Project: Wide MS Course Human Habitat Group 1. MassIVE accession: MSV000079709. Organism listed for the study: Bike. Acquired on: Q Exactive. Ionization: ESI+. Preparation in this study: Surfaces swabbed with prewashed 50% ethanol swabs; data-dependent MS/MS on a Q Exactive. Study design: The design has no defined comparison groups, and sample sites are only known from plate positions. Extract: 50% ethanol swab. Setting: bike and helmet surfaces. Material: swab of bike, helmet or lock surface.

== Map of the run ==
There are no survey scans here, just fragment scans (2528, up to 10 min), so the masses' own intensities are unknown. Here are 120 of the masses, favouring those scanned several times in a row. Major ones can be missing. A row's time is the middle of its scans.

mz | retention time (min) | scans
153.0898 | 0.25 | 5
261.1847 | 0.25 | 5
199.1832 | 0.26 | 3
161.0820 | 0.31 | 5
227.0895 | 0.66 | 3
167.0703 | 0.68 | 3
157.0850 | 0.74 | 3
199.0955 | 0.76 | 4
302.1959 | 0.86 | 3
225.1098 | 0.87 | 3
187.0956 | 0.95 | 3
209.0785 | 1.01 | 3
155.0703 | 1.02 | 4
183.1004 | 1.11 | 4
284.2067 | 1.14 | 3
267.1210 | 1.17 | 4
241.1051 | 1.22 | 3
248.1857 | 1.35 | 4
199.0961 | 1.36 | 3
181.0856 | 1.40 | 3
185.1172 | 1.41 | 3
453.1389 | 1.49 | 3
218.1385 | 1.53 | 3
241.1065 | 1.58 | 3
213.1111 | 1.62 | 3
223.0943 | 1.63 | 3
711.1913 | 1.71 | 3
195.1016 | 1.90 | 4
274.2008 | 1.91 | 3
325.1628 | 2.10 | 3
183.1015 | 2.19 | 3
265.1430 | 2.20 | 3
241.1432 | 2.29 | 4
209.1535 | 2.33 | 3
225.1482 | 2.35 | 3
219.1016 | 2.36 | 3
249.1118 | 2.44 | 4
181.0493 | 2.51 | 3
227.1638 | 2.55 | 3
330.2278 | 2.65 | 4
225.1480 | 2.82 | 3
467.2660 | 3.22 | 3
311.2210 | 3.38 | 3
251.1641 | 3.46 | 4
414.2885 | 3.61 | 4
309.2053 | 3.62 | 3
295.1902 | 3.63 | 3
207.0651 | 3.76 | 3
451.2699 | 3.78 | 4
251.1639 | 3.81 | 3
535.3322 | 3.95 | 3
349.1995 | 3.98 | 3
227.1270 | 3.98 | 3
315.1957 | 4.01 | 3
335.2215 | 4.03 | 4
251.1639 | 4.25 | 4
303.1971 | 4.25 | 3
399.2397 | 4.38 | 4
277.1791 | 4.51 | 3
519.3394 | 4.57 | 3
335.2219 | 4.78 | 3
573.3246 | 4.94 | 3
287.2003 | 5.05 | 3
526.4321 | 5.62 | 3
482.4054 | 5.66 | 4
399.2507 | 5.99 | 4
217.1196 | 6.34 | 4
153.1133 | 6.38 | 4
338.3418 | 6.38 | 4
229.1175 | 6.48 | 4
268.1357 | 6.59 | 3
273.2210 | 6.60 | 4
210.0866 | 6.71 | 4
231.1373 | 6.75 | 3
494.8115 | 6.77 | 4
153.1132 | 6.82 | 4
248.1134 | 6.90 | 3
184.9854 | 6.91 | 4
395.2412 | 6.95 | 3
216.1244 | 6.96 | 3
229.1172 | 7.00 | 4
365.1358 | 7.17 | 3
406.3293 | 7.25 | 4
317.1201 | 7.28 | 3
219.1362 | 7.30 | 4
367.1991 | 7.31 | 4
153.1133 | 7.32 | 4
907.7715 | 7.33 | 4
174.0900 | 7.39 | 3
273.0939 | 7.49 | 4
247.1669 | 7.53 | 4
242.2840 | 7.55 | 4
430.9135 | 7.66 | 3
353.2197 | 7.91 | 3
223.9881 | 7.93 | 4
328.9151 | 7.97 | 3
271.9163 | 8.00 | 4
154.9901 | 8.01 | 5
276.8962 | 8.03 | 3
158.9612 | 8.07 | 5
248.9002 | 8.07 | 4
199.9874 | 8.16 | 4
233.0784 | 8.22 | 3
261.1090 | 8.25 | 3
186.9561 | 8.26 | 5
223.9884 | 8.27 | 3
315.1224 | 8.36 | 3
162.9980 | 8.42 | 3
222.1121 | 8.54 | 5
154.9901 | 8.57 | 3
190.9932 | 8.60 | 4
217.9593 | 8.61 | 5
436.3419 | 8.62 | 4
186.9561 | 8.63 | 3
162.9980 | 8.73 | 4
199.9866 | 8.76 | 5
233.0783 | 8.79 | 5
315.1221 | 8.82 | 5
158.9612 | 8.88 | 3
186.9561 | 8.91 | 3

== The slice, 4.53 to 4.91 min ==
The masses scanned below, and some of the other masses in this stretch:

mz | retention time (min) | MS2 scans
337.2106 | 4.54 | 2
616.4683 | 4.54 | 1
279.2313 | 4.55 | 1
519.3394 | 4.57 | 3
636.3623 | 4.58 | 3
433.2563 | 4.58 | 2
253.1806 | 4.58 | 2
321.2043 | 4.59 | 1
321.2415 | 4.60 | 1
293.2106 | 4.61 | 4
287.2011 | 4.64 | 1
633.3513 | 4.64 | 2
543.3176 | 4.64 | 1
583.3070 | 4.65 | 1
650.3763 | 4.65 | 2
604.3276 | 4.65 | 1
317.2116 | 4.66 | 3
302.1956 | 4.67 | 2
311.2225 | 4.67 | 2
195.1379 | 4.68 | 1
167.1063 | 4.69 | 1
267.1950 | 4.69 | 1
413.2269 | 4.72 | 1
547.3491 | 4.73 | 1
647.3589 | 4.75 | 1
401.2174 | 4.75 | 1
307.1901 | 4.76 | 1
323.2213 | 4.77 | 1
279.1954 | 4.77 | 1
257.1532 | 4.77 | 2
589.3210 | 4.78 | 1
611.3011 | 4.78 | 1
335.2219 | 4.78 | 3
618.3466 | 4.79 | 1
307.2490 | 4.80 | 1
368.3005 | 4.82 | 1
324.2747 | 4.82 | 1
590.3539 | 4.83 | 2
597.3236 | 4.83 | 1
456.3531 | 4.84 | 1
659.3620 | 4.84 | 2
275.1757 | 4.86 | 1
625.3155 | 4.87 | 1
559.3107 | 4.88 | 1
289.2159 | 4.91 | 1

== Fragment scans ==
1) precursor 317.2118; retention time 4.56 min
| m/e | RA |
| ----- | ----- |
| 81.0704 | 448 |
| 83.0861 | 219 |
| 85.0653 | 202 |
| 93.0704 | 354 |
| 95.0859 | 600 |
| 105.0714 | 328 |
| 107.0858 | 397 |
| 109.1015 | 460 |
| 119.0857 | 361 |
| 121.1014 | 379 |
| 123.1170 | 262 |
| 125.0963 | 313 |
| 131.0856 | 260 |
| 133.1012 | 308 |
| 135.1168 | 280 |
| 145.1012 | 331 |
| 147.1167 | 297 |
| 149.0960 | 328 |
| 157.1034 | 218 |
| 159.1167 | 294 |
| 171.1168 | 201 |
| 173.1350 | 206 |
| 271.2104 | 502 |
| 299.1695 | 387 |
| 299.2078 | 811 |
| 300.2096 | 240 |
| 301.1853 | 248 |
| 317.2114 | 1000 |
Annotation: Composition C20H29O3+; not identified further. Class: Prenol lipids.
Peak formulas, by exact mass:
m/z 81.0704 C6H9+
m/z 83.0861 C6H11+
m/z 85.0653 C5H9O+
m/z 93.0704 C7H9+
m/z 95.0859 C7H11+
m/z 107.0858 C8H11+
m/z 109.1015 C8H13+
m/z 119.0857 C9H11+ loss of C11H18O3
m/z 123.1170 C9H15+ loss of C11H14O3
m/z 131.0856 C10H11+ loss of C10H18O3
m/z 135.1168 C10H15+ loss of C10H14O3
m/z 145.1012 C11H13+ loss of C9H16O3
m/z 147.1167 C11H15+ loss of C9H14O3
m/z 159.1167 C12H15+ loss of C8H14O3
m/z 171.1168 C13H15+ loss of C7H14O3
m/z 317.2114 precursor

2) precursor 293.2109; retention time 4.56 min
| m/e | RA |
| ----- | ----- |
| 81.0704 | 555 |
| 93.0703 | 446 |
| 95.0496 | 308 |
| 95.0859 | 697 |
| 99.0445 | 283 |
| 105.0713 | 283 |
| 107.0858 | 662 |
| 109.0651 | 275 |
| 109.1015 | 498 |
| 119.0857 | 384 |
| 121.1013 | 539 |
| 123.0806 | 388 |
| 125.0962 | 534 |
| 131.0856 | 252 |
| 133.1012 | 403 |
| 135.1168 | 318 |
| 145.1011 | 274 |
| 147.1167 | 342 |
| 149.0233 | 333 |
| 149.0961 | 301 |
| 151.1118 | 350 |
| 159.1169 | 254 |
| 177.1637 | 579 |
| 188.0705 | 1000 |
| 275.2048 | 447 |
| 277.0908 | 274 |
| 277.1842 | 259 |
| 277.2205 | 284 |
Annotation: Composition C18H29O3+; not identified further.
Peak formulas, by exact mass:
m/z 81.0704 C6H9+
m/z 93.0703 C7H9+
m/z 95.0496 C6H7O+ loss of C12H22O2
m/z 95.0859 C7H11+ loss of C11H18O3
m/z 99.0445 C5H7O2+ loss of C13H22O
m/z 107.0858 C8H11+ loss of C10H18O3
m/z 109.0651 C7H9O+ loss of C11H20O2
m/z 109.1015 C8H13+ loss of C10H16O3
m/z 119.0857 C9H11+ loss of C9H18O3
m/z 131.0856 C10H11+ loss of C8H18O3
m/z 135.1168 C10H15+ loss of C8H14O3
m/z 145.1011 C11H13+ loss of C7H16O3
m/z 147.1167 C11H15+ loss of C7H14O3
m/z 151.1118 C10H15O+ loss of C8H14O2
m/z 159.1169 C12H15+ loss of C6H14O3
m/z 177.1637 C13H21+ loss of C5H8O3

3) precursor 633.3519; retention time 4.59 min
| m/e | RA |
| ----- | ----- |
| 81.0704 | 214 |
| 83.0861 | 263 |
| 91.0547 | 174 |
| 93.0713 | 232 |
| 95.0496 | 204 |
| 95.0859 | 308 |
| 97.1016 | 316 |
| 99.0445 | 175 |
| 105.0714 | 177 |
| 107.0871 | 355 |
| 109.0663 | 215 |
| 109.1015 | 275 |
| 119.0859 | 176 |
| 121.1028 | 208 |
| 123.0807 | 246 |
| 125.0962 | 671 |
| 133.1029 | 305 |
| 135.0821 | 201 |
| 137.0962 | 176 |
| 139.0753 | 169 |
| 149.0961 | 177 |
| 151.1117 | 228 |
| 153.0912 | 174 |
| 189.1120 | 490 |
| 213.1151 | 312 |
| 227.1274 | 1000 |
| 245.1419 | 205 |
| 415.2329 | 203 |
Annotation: Small ions: 153.0912 C9H13O2+, 151.1117 C10H15O+, 137.0962 C9H13O+, 119.0859 C9H11+, 109.1015 C8H13+, 99.0445 C5H7O2+, 97.1016 C7H13+, 95.0859 C7H11+, 95.0496 C6H7O+, 91.0547 C7H7+, 83.0861 C6H11+, 81.0704 C6H9+.

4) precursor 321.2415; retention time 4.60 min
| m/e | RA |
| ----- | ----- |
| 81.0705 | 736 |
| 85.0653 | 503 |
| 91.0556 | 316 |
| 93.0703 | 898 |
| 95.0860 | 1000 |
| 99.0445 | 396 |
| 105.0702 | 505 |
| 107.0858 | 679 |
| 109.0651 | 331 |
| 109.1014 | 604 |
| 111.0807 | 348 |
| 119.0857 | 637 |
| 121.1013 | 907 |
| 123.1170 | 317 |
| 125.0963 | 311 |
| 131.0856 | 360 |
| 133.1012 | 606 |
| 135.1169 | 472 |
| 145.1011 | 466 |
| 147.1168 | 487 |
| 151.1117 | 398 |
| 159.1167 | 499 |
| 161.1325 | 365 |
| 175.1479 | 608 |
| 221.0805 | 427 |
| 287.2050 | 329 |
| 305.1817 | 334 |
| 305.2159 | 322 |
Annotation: Composition C20H33O3+; not identified further.
Peak formulas, by exact mass:
m/z 81.0705 C6H9+
m/z 85.0653 C5H9O+
m/z 93.0703 C7H9+
m/z 95.0860 C7H11+
m/z 99.0445 C5H7O2+
m/z 105.0702 C8H9+
m/z 107.0858 C8H11+
m/z 109.0651 C7H9O+
m/z 109.1014 C8H13+
m/z 111.0807 C7H11O+
m/z 119.0857 C9H11+
m/z 123.1170 C9H15+ loss of C11H18O3
m/z 131.0856 C10H11+ loss of C10H22O3
m/z 135.1169 C10H15+ loss of C10H18O3
m/z 145.1011 C11H13+ loss of C9H20O3
m/z 147.1168 C11H15+ loss of C9H18O3
m/z 151.1117 C10H15O+ loss of C10H18O2
m/z 159.1167 C12H15+ loss of C8H18O3
m/z 161.1325 C12H17+ loss of C8H16O3
m/z 175.1479 C13H19+ loss of C7H14O3

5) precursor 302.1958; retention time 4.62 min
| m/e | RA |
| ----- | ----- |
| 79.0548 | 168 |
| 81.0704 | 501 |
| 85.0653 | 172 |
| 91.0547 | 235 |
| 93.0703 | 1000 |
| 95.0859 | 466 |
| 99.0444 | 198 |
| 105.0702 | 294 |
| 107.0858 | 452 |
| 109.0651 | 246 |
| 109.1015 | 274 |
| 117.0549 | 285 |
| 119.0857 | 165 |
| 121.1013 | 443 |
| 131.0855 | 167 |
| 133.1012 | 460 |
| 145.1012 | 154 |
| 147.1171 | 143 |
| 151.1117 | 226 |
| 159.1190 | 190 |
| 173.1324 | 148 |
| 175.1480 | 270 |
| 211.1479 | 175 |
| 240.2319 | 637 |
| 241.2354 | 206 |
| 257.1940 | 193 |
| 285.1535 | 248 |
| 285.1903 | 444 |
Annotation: C15H28NO5+; most likely C15H24O5 as [M+NH4]+. No structure assigned.
Peak formulas, by exact mass:
m/z 79.0548 C6H7+
m/z 81.0704 C6H9+
m/z 85.0653 C5H9O+
m/z 91.0547 C7H7+
m/z 93.0703 C7H9+
m/z 95.0859 C7H11+
m/z 99.0444 C5H7O2+
m/z 105.0702 C8H9+
m/z 107.0858 C8H11+ loss of C7H17NO5
m/z 109.0651 C7H9O+ loss of C8H19NO4
m/z 109.1015 C8H13+ loss of C7H15NO5
m/z 117.0549 C5H9O3+ loss of C10H19NO2
m/z 119.0857 C9H11+
m/z 131.0855 C10H11+
m/z 145.1012 C11H13+
m/z 147.1171 C11H15+
m/z 151.1117 C10H15O+ loss of C5H13NO4
m/z 173.1324 C13H17+
m/z 175.1480 C13H19+

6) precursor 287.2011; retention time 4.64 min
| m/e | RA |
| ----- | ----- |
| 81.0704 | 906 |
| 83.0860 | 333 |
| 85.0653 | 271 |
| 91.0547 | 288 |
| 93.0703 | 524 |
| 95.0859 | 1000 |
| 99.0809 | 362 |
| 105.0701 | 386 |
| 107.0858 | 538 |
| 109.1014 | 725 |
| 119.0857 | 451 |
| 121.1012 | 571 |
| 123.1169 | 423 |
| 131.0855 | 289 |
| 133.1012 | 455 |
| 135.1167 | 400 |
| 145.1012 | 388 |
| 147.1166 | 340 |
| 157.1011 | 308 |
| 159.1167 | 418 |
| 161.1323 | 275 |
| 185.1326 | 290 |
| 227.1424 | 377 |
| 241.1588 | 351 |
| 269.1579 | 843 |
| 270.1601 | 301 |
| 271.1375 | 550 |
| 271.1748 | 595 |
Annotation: Precursor loses C2H6O to 241.1588. Small ions: 161.1323 C12H17+, 159.1167 C12H15+, 157.1011 C12H13+, 147.1166 C11H15+, 145.1012 C11H13+, 135.1167 C10H15+, 131.0855 C10H11+, 123.1169 C9H15+, 119.0857 C9H11+, 109.1014 C8H13+, 107.0858 C8H11+, 105.0701 C8H9+, 99.0809 C6H11O+, 95.0859 C7H11+, 93.0703 C7H9+, 91.0547 C7H7+, 85.0653 C5H9O+, 83.0860 C6H11+, 81.0704 C6H9+.

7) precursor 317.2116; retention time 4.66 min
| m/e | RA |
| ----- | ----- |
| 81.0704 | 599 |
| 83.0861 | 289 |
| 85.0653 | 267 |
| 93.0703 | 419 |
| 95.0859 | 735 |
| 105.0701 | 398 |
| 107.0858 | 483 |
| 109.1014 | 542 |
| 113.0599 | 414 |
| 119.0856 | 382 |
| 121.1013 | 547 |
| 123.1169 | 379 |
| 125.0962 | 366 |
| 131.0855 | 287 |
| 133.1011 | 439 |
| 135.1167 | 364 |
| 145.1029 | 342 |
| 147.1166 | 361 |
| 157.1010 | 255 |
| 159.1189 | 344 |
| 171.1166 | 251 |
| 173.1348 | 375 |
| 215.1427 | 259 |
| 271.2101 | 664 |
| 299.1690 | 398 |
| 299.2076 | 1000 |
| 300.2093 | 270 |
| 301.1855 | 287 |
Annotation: Small ions: 171.1166 C13H15+, 157.1010 C12H13+, 147.1166 C11H15+, 135.1167 C10H15+, 131.0855 C10H11+, 123.1169 C9H15+, 119.0856 C9H11+, 113.0599 C6H9O2+, 109.1014 C8H13+, 107.0858 C8H11+, 105.0701 C8H9+, 95.0859 C7H11+, 93.0703 C7H9+, 85.0653 C5H9O+, 83.0861 C6H11+, 81.0704 C6H9+.

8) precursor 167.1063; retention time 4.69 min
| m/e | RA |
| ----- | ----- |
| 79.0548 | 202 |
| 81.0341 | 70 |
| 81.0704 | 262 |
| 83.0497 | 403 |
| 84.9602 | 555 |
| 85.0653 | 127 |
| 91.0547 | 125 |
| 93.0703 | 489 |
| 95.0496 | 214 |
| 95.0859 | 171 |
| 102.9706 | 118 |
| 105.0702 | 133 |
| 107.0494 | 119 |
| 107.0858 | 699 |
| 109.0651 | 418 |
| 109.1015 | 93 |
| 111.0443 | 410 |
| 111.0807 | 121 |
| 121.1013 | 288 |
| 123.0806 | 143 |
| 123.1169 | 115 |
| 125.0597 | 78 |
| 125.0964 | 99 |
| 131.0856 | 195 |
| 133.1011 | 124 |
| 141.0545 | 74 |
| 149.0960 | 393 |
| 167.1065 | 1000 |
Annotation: Composition C10H15O2+; not identified further.
Peak formulas, by exact mass:
m/z 79.0548 C6H7+ loss of C4H8O2
m/z 81.0341 C5H5O+ loss of C5H10O
m/z 81.0704 C6H9+ loss of C4H6O2
m/z 83.0497 C5H7O+ loss of C5H8O
m/z 85.0653 C5H9O+ loss of C5H6O
m/z 91.0547 C7H7+ loss of C3H8O2
m/z 93.0703 C7H9+ loss of C3H6O2
m/z 95.0496 C6H7O+ loss of C4H8O
m/z 95.0859 C7H11+ loss of C3H4O2
m/z 105.0702 C8H9+ loss of C2H6O2
m/z 107.0494 C7H7O+ loss of C3H8O
m/z 107.0858 C8H11+ loss of C2H4O2
m/z 109.0651 C7H9O+ loss of C3H6O
m/z 109.1015 C8H13+ loss of C2H2O2
m/z 111.0443 C6H7O2+ loss of C4H8
m/z 111.0807 C7H11O+ loss of C3H4O
m/z 123.1169 C9H15+ loss of CO2
m/z 125.0597 C7H9O2+ loss of C3H6
m/z 131.0856 C10H11+ loss of 2 H2O
m/z 167.1065 precursor

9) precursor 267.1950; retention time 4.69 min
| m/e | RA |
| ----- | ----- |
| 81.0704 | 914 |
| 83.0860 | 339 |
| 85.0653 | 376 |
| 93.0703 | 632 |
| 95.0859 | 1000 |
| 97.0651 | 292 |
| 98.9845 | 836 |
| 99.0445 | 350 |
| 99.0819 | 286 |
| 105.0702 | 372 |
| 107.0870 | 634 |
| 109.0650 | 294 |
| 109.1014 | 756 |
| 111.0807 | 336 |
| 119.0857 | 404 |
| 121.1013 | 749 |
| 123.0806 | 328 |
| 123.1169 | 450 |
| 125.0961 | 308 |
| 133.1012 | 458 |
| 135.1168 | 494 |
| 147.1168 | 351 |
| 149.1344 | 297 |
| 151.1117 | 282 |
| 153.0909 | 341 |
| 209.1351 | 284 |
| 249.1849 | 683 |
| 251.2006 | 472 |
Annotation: Composition C16H27O3+; not identified further.
Peak formulas, by exact mass:
m/z 81.0704 C6H9+ loss of C10H18O3
m/z 83.0860 C6H11+ loss of C10H16O3
m/z 85.0653 C5H9O+ loss of C11H18O2
m/z 93.0703 C7H9+ loss of C9H18O3
m/z 95.0859 C7H11+ loss of C9H16O3
m/z 97.0651 C6H9O+ loss of C10H18O2
m/z 99.0445 C5H7O2+ loss of C11H20O
m/z 105.0702 C8H9+ loss of C8H18O3
m/z 109.0650 C7H9O+ loss of C9H18O2
m/z 109.1014 C8H13+ loss of C8H14O3
m/z 111.0807 C7H11O+ loss of C9H16O2
m/z 119.0857 C9H11+ loss of C7H16O3
m/z 123.1169 C9H15+ loss of C7H12O3
m/z 135.1168 C10H15+ loss of C6H12O3
m/z 147.1168 C11H15+ loss of C5H12O3
m/z 151.1117 C10H15O+ loss of C6H12O2
m/z 153.0909 C9H13O2+ loss of C7H14O
m/z 249.1849 C16H25O2+ loss of H2O

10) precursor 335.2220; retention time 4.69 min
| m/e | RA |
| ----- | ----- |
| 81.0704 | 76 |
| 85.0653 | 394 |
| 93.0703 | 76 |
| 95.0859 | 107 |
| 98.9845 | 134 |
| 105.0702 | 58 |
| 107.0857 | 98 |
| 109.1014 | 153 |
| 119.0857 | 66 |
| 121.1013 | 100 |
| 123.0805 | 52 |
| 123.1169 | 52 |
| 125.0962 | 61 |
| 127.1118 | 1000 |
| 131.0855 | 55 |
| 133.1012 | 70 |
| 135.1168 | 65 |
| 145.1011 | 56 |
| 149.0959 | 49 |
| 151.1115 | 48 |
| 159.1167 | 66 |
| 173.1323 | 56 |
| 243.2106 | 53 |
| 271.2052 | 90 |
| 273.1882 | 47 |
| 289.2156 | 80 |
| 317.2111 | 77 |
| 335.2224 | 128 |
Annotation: Composition C20H31O4+; not identified further.
Peak formulas, by exact mass:
m/z 81.0704 C6H9+
m/z 85.0653 C5H9O+
m/z 93.0703 C7H9+
m/z 95.0859 C7H11+
m/z 105.0702 C8H9+
m/z 107.0857 C8H11+
m/z 109.1014 C8H13+
m/z 119.0857 C9H11+
m/z 123.1169 C9H15+
m/z 127.1118 C8H15O+
m/z 131.0855 C10H11+
m/z 135.1168 C10H15+
m/z 145.1011 C11H13+ loss of C9H18O4
m/z 151.1115 C10H15O+ loss of C10H16O3
m/z 159.1167 C12H15+ loss of C8H16O4
m/z 173.1323 C13H17+ loss of C7H14O4
m/z 243.2106 C18H27+ loss of C2H4O4
m/z 271.2052 C19H27O+ loss of CH2O2 + H2O
m/z 289.2156 C19H29O2+ loss of CH2O2
m/z 317.2111 C20H29O3+ loss of H2O
m/z 335.2224 precursor

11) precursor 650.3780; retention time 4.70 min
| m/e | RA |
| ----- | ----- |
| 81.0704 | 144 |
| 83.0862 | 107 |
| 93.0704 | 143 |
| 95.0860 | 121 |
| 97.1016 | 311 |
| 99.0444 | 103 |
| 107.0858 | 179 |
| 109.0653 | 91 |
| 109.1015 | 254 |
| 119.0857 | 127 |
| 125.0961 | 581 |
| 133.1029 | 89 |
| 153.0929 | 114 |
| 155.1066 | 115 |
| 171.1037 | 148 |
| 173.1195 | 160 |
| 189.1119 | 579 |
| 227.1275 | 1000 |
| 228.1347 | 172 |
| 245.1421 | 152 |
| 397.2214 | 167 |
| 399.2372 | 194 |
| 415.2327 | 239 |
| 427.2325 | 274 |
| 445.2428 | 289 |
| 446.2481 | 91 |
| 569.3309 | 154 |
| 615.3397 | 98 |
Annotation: Small ions: 155.1066 C9H15O2+, 119.0857 C9H11+, 109.1015 C8H13+, 109.0653 C7H9O+, 107.0858 C8H11+, 99.0444 C5H7O2+, 97.1016 C7H13+, 95.0860 C7H11+, 93.0704 C7H9+, 83.0862 C6H11+, 81.0704 C6H9+.

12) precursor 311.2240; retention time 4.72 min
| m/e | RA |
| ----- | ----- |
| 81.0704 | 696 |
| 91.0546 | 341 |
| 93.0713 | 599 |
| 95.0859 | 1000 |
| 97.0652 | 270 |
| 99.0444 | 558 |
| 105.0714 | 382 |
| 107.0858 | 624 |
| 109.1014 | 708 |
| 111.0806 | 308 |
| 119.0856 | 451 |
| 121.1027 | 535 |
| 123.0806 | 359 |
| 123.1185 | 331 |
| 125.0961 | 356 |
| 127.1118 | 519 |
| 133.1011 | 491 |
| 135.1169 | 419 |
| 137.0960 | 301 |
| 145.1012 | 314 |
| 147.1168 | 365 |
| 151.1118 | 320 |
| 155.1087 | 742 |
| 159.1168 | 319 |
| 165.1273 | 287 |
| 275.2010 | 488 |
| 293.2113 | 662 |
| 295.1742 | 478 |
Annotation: Small ions: 147.1168 C11H15+, 135.1169 C10H15+, 119.0856 C9H11+, 111.0806 C7H11O+, 109.1014 C8H13+, 107.0858 C8H11+, 99.0444 C5H7O2+, 97.0652 C6H9O+, 95.0859 C7H11+, 91.0546 C7H7+, 81.0704 C6H9+.

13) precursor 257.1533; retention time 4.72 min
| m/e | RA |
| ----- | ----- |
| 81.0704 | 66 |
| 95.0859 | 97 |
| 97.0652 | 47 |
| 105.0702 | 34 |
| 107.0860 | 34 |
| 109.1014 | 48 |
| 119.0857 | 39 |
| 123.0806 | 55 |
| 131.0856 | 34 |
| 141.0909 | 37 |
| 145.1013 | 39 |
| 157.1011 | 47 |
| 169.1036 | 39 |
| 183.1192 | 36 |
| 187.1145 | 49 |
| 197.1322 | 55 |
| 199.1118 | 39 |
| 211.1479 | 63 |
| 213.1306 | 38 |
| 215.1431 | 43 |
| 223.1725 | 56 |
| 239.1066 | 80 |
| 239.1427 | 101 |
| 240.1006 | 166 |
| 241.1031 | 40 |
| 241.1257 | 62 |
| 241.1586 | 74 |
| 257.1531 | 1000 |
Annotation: Composition C17H21O2+; not identified further.
Peak formulas, by exact mass:
m/z 81.0704 C6H9+ loss of C11H12O2
m/z 95.0859 C7H11+ loss of C10H10O2
m/z 97.0652 C6H9O+ loss of C11H12O
m/z 105.0702 C8H9+ loss of C9H12O2
m/z 107.0860 C8H11+ loss of C9H10O2
m/z 109.1014 C8H13+ loss of C9H8O2
m/z 119.0857 C9H11+ loss of C8H10O2
m/z 131.0856 C10H11+ loss of C7H10O2
m/z 141.0909 C8H13O2+ loss of C9H8
m/z 145.1013 C11H13+ loss of C6H8O2
m/z 157.1011 C12H13+ loss of C5H8O2
m/z 197.1322 C15H17+ loss of C2H4O2
m/z 199.1118 C14H15O+ loss of C3H6O
m/z 211.1479 C16H19+ loss of CH2O2
m/z 215.1431 C15H19O+ loss of C2H2O
m/z 239.1427 C17H19O+ loss of H2O
m/z 257.1531 precursor

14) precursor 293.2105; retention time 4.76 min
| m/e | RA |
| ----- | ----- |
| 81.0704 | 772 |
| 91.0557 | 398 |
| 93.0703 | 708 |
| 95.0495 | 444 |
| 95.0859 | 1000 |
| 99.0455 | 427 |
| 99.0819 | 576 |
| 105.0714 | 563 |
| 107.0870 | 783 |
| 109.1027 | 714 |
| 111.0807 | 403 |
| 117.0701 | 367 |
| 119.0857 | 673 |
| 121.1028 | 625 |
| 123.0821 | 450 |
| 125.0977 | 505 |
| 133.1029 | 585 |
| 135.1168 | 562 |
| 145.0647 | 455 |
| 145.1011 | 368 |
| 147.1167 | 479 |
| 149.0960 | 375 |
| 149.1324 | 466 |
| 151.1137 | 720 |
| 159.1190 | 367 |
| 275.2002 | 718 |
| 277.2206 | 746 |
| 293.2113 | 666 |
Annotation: C18H29O3+; most likely C18H28O3 as [M+H]+. No structure assigned. This scan alone may not settle the call.
Peak formulas, by exact mass:
m/z 81.0704 C6H9+
m/z 93.0703 C7H9+
m/z 95.0495 C6H7O+ loss of C12H22O2
m/z 95.0859 C7H11+ loss of C11H18O3
m/z 111.0807 C7H11O+ loss of C11H18O2
m/z 117.0701 C9H9+ loss of C9H20O3
m/z 119.0857 C9H11+ loss of C9H18O3
m/z 135.1168 C10H15+ loss of C8H14O3
m/z 145.0647 C10H9O+
m/z 145.1011 C11H13+ loss of C7H16O3
m/z 147.1167 C11H15+ loss of C7H14O3
m/z 149.1324 C11H17+ loss of C7H12O3
m/z 275.2002 C18H27O2+ loss of H2O
m/z 293.2113 precursor

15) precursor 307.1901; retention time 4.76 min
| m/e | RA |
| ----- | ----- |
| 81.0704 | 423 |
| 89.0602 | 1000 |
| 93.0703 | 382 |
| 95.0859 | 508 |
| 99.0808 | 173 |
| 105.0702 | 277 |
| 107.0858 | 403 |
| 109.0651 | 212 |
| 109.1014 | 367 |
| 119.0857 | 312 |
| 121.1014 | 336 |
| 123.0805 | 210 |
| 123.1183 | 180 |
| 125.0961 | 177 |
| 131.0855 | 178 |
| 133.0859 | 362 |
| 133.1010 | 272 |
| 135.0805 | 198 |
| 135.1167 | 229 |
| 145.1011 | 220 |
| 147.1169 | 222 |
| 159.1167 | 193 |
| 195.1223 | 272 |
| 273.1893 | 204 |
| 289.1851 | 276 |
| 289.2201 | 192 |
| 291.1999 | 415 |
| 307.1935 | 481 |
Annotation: Ion formula probably C18H27O4+. Another ion of the same compound would help confirm this.
Peak formulas, by exact mass:
m/z 81.0704 C6H9+
m/z 93.0703 C7H9+
m/z 95.0859 C7H11+
m/z 99.0808 C6H11O+
m/z 105.0702 C8H9+
m/z 107.0858 C8H11+
m/z 109.0651 C7H9O+ loss of C11H18O3
m/z 109.1014 C8H13+ loss of C10H14O4
m/z 119.0857 C9H11+ loss of C9H16O4
m/z 131.0855 C10H11+ loss of C8H16O4
m/z 135.1167 C10H15+ loss of C8H12O4
m/z 145.1011 C11H13+ loss of C7H14O4
m/z 147.1169 C11H15+ loss of C7H12O4
m/z 159.1167 C12H15+ loss of C6H12O4
m/z 307.1935 precursor

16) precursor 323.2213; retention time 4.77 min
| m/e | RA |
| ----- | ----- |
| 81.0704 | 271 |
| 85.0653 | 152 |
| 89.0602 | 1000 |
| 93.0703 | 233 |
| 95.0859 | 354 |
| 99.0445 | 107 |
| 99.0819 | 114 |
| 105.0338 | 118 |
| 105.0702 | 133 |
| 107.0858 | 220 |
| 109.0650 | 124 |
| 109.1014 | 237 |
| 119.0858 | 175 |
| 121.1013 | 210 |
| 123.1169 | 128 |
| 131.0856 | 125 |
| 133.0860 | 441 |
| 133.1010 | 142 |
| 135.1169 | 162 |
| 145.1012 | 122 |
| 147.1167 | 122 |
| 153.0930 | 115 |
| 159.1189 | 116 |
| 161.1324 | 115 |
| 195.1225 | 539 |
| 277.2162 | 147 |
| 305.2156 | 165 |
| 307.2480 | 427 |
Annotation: Composition C19H31O4+; not identified further.
Peak formulas, by exact mass:
m/z 81.0704 C6H9+
m/z 85.0653 C5H9O+
m/z 93.0703 C7H9+
m/z 95.0859 C7H11+
m/z 99.0445 C5H7O2+
m/z 105.0338 C7H5O+
m/z 105.0702 C8H9+
m/z 107.0858 C8H11+
m/z 109.0650 C7H9O+
m/z 109.1014 C8H13+
m/z 119.0858 C9H11+
m/z 123.1169 C9H15+
m/z 131.0856 C10H11+ loss of C9H20O4
m/z 135.1169 C10H15+ loss of C9H16O4
m/z 145.1012 C11H13+ loss of C8H18O4
m/z 147.1167 C11H15+ loss of C8H16O4
m/z 161.1324 C12H17+ loss of C7H14O4
m/z 277.2162 C18H29O2+ loss of CH2O2

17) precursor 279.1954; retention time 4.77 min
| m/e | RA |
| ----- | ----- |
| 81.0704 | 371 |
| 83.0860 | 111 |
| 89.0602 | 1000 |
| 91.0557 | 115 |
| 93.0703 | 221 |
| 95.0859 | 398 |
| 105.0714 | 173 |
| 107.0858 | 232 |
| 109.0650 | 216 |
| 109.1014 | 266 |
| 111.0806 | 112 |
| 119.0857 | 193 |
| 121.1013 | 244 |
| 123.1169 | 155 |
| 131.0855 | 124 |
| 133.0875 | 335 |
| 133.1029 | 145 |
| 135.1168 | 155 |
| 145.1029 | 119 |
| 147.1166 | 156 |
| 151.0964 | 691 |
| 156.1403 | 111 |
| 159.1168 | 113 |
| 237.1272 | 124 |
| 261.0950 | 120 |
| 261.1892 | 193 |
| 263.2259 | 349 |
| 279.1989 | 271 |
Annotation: Composition C17H27O3+; not identified further.
Peak formulas, by exact mass:
m/z 81.0704 C6H9+ loss of C11H18O3
m/z 83.0860 C6H11+ loss of C11H16O3
m/z 93.0703 C7H9+ loss of C10H18O3
m/z 95.0859 C7H11+ loss of C10H16O3
m/z 107.0858 C8H11+ loss of C9H16O3
m/z 109.0650 C7H9O+ loss of C10H18O2
m/z 109.1014 C8H13+ loss of C9H14O3
m/z 111.0806 C7H11O+ loss of C10H16O2
m/z 119.0857 C9H11+ loss of C8H16O3
m/z 123.1169 C9H15+ loss of C8H12O3
m/z 131.0855 C10H11+ loss of C7H16O3
m/z 135.1168 C10H15+ loss of C7H12O3
m/z 147.1166 C11H15+ loss of C6H12O3
m/z 159.1168 C12H15+ loss of C5H12O3
m/z 279.1989 precursor

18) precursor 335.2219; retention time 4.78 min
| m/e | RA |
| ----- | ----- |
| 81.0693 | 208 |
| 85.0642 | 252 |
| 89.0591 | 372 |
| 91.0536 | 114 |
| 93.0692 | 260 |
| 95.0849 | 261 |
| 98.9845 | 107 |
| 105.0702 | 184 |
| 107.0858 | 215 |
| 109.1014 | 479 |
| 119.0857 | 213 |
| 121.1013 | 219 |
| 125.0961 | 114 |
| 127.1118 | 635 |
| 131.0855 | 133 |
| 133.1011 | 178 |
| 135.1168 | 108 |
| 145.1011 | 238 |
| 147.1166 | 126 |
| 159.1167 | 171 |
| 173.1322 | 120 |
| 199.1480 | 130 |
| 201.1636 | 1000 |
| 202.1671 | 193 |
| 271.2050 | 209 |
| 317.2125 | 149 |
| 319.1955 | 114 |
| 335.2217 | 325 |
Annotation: C20H31O4+; most likely C20H30O4 as [M+H]+. No structure assigned.
Peak formulas, by exact mass:
m/z 81.0693 C6H9+
m/z 85.0642 C5H9O+
m/z 91.0536 C7H7+
m/z 93.0692 C7H9+
m/z 95.0849 C7H11+
m/z 105.0702 C8H9+
m/z 107.0858 C8H11+
m/z 109.1014 C8H13+
m/z 119.0857 C9H11+
m/z 127.1118 C8H15O+
m/z 131.0855 C10H11+
m/z 135.1168 C10H15+
m/z 145.1011 C11H13+ loss of C9H18O4
m/z 147.1166 C11H15+ loss of C9H16O4
m/z 159.1167 C12H15+ loss of C8H16O4
m/z 173.1322 C13H17+ loss of C7H14O4
m/z 199.1480 C15H19+ loss of C5H12O4
m/z 201.1636 C15H21+ loss of C5H10O4
m/z 271.2050 C19H27O+ loss of CH2O2 + H2O
m/z 317.2125 C20H29O3+ loss of H2O
m/z 335.2217 precursor
Candidates for C20H30O4 [M+H]+, with the chance of each:
CC(C)C1(O)C=C2C(=O)CC3C(C)(C(=O)O)CCCC3(C)C2CC1: 8%
CC1(C(=O)O)CCCC2(C)C3CC4OC(C)(C)C4(O)C=C3CCC12: 4%
not listed: 88%

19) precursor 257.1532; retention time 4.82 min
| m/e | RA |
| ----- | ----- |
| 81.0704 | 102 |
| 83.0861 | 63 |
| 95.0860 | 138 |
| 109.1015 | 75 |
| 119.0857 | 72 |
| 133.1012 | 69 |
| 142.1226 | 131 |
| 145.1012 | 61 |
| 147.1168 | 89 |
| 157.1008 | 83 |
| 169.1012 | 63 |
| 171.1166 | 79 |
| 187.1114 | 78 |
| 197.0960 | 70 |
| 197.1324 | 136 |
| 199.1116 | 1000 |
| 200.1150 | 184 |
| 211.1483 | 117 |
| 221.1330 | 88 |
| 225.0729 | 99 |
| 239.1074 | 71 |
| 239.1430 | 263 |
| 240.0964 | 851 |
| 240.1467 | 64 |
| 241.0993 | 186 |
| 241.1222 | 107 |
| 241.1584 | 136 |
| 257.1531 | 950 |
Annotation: Composition C17H21O2+; not identified further.
Peak formulas, by exact mass:
m/z 81.0704 C6H9+ loss of C11H12O2
m/z 83.0861 C6H11+ loss of C11H10O2
m/z 95.0860 C7H11+ loss of C10H10O2
m/z 109.1015 C8H13+ loss of C9H8O2
m/z 119.0857 C9H11+ loss of C8H10O2
m/z 145.1012 C11H13+ loss of C6H8O2
m/z 147.1168 C11H15+ loss of C6H6O2
m/z 157.1008 C12H13+ loss of C5H8O2
m/z 169.1012 C13H13+ loss of C4H8O2
m/z 171.1166 C13H15+ loss of C4H6O2
m/z 187.1114 C13H15O+ loss of C4H6O
m/z 197.0960 C14H13O+ loss of C3H8O
m/z 197.1324 C15H17+ loss of C2H4O2
m/z 199.1116 C14H15O+ loss of C3H6O
m/z 211.1483 C16H19+ loss of CH2O2
m/z 221.1330 C17H17+ loss of 2 H2O
m/z 239.1430 C17H19O+ loss of H2O
m/z 241.1222 C16H17O2+ loss of CH4
m/z 257.1531 precursor

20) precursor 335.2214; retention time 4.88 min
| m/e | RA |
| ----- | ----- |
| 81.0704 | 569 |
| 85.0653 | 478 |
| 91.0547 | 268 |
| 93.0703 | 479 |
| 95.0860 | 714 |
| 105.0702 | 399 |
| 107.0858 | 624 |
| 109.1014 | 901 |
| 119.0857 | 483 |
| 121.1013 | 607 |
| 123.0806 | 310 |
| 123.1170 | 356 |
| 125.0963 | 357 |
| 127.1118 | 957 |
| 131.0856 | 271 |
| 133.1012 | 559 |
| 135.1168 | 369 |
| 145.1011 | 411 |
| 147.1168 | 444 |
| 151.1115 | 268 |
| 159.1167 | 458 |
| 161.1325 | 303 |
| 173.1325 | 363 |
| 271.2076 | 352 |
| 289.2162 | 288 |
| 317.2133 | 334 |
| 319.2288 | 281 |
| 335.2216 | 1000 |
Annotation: Level 3: related to the [M+H-H2O]+ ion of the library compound, C=C1CCC2C(C)(C(=O)O)CCCC2(C)C1CCC(=CCO)CO, with +O (+15.9949 Da). That gives C20H31O4+. Treat the relationship as a lead only.
Peak formulas, by exact mass:
m/z 81.0704 C6H9+
m/z 91.0547 C7H7+
m/z 93.0703 C7H9+
m/z 95.0860 C7H11+
m/z 105.0702 C8H9+
m/z 107.0858 C8H11+
m/z 109.1014 C8H13+
m/z 119.0857 C9H11+
m/z 123.1170 C9H15+
m/z 131.0856 C10H11+
m/z 135.1168 C10H15+
m/z 145.1011 C11H13+ loss of C9H18O4
m/z 147.1168 C11H15+ loss of C9H16O4
m/z 151.1115 C10H15O+ loss of C10H16O3
m/z 159.1167 C12H15+ loss of C8H16O4
m/z 161.1325 C12H17+ loss of C8H14O4
m/z 173.1325 C13H17+ loss of C7H14O4
m/z 289.2162 C19H29O2+ loss of CH2O2
m/z 335.2216 precursor

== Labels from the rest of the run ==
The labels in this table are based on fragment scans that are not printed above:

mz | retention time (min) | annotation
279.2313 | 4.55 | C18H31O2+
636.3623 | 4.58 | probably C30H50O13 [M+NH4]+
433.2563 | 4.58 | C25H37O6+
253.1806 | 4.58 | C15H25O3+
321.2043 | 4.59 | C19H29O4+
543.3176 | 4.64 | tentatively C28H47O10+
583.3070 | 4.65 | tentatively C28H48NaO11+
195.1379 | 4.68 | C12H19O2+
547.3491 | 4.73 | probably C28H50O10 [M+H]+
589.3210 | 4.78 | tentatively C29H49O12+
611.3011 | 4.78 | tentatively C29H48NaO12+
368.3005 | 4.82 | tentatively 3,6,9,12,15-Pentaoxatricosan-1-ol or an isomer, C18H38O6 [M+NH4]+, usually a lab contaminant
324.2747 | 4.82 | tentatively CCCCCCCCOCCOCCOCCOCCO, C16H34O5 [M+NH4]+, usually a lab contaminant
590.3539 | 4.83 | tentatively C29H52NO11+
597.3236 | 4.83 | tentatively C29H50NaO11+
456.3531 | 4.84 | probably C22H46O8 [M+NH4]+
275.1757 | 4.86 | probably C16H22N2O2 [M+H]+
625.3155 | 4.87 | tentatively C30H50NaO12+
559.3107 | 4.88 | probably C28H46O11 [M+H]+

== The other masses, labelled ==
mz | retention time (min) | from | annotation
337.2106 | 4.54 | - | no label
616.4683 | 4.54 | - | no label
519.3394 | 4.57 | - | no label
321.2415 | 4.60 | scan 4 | C20H33O3+
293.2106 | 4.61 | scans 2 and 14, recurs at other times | probably C18H28O3 [M+H]+ (perhaps background, or a peak's tail)
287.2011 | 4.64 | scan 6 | no label
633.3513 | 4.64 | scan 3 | no label
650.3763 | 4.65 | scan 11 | no label
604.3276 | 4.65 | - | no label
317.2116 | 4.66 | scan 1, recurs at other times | C20H29O3+ (perhaps background, or a peak's tail)
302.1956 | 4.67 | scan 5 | probably C15H24O5 [M+NH4]+
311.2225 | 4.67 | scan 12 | no label
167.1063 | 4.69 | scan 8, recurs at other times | C10H15O2+ (perhaps background, or a peak's tail)
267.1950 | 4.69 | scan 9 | C16H27O3+
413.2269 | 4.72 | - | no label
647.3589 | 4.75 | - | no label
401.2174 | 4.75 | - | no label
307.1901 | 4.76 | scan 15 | tentatively C18H27O4+
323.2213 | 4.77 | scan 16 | C19H31O4+
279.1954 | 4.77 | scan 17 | C17H27O3+
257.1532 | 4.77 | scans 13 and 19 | C17H21O2+
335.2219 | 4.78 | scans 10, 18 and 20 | probably C20H30O4 [M+H]+
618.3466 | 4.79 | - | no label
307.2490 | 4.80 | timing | probably [M+H]+ of the molecule that gives 324.2747 (tentatively CCCCCCCCOCCOCCOCCOCCO), usually a lab contaminant
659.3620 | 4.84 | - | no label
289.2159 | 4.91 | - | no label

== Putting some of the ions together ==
- At 4.82 min, 2 masses probably come from one molecule, tentatively CCCCCCCCOCCOCCOCCOCCO (C16H34O5), usually a lab contaminant: 324.2747 [M+NH4]+ and 307.2490 [M+H]+.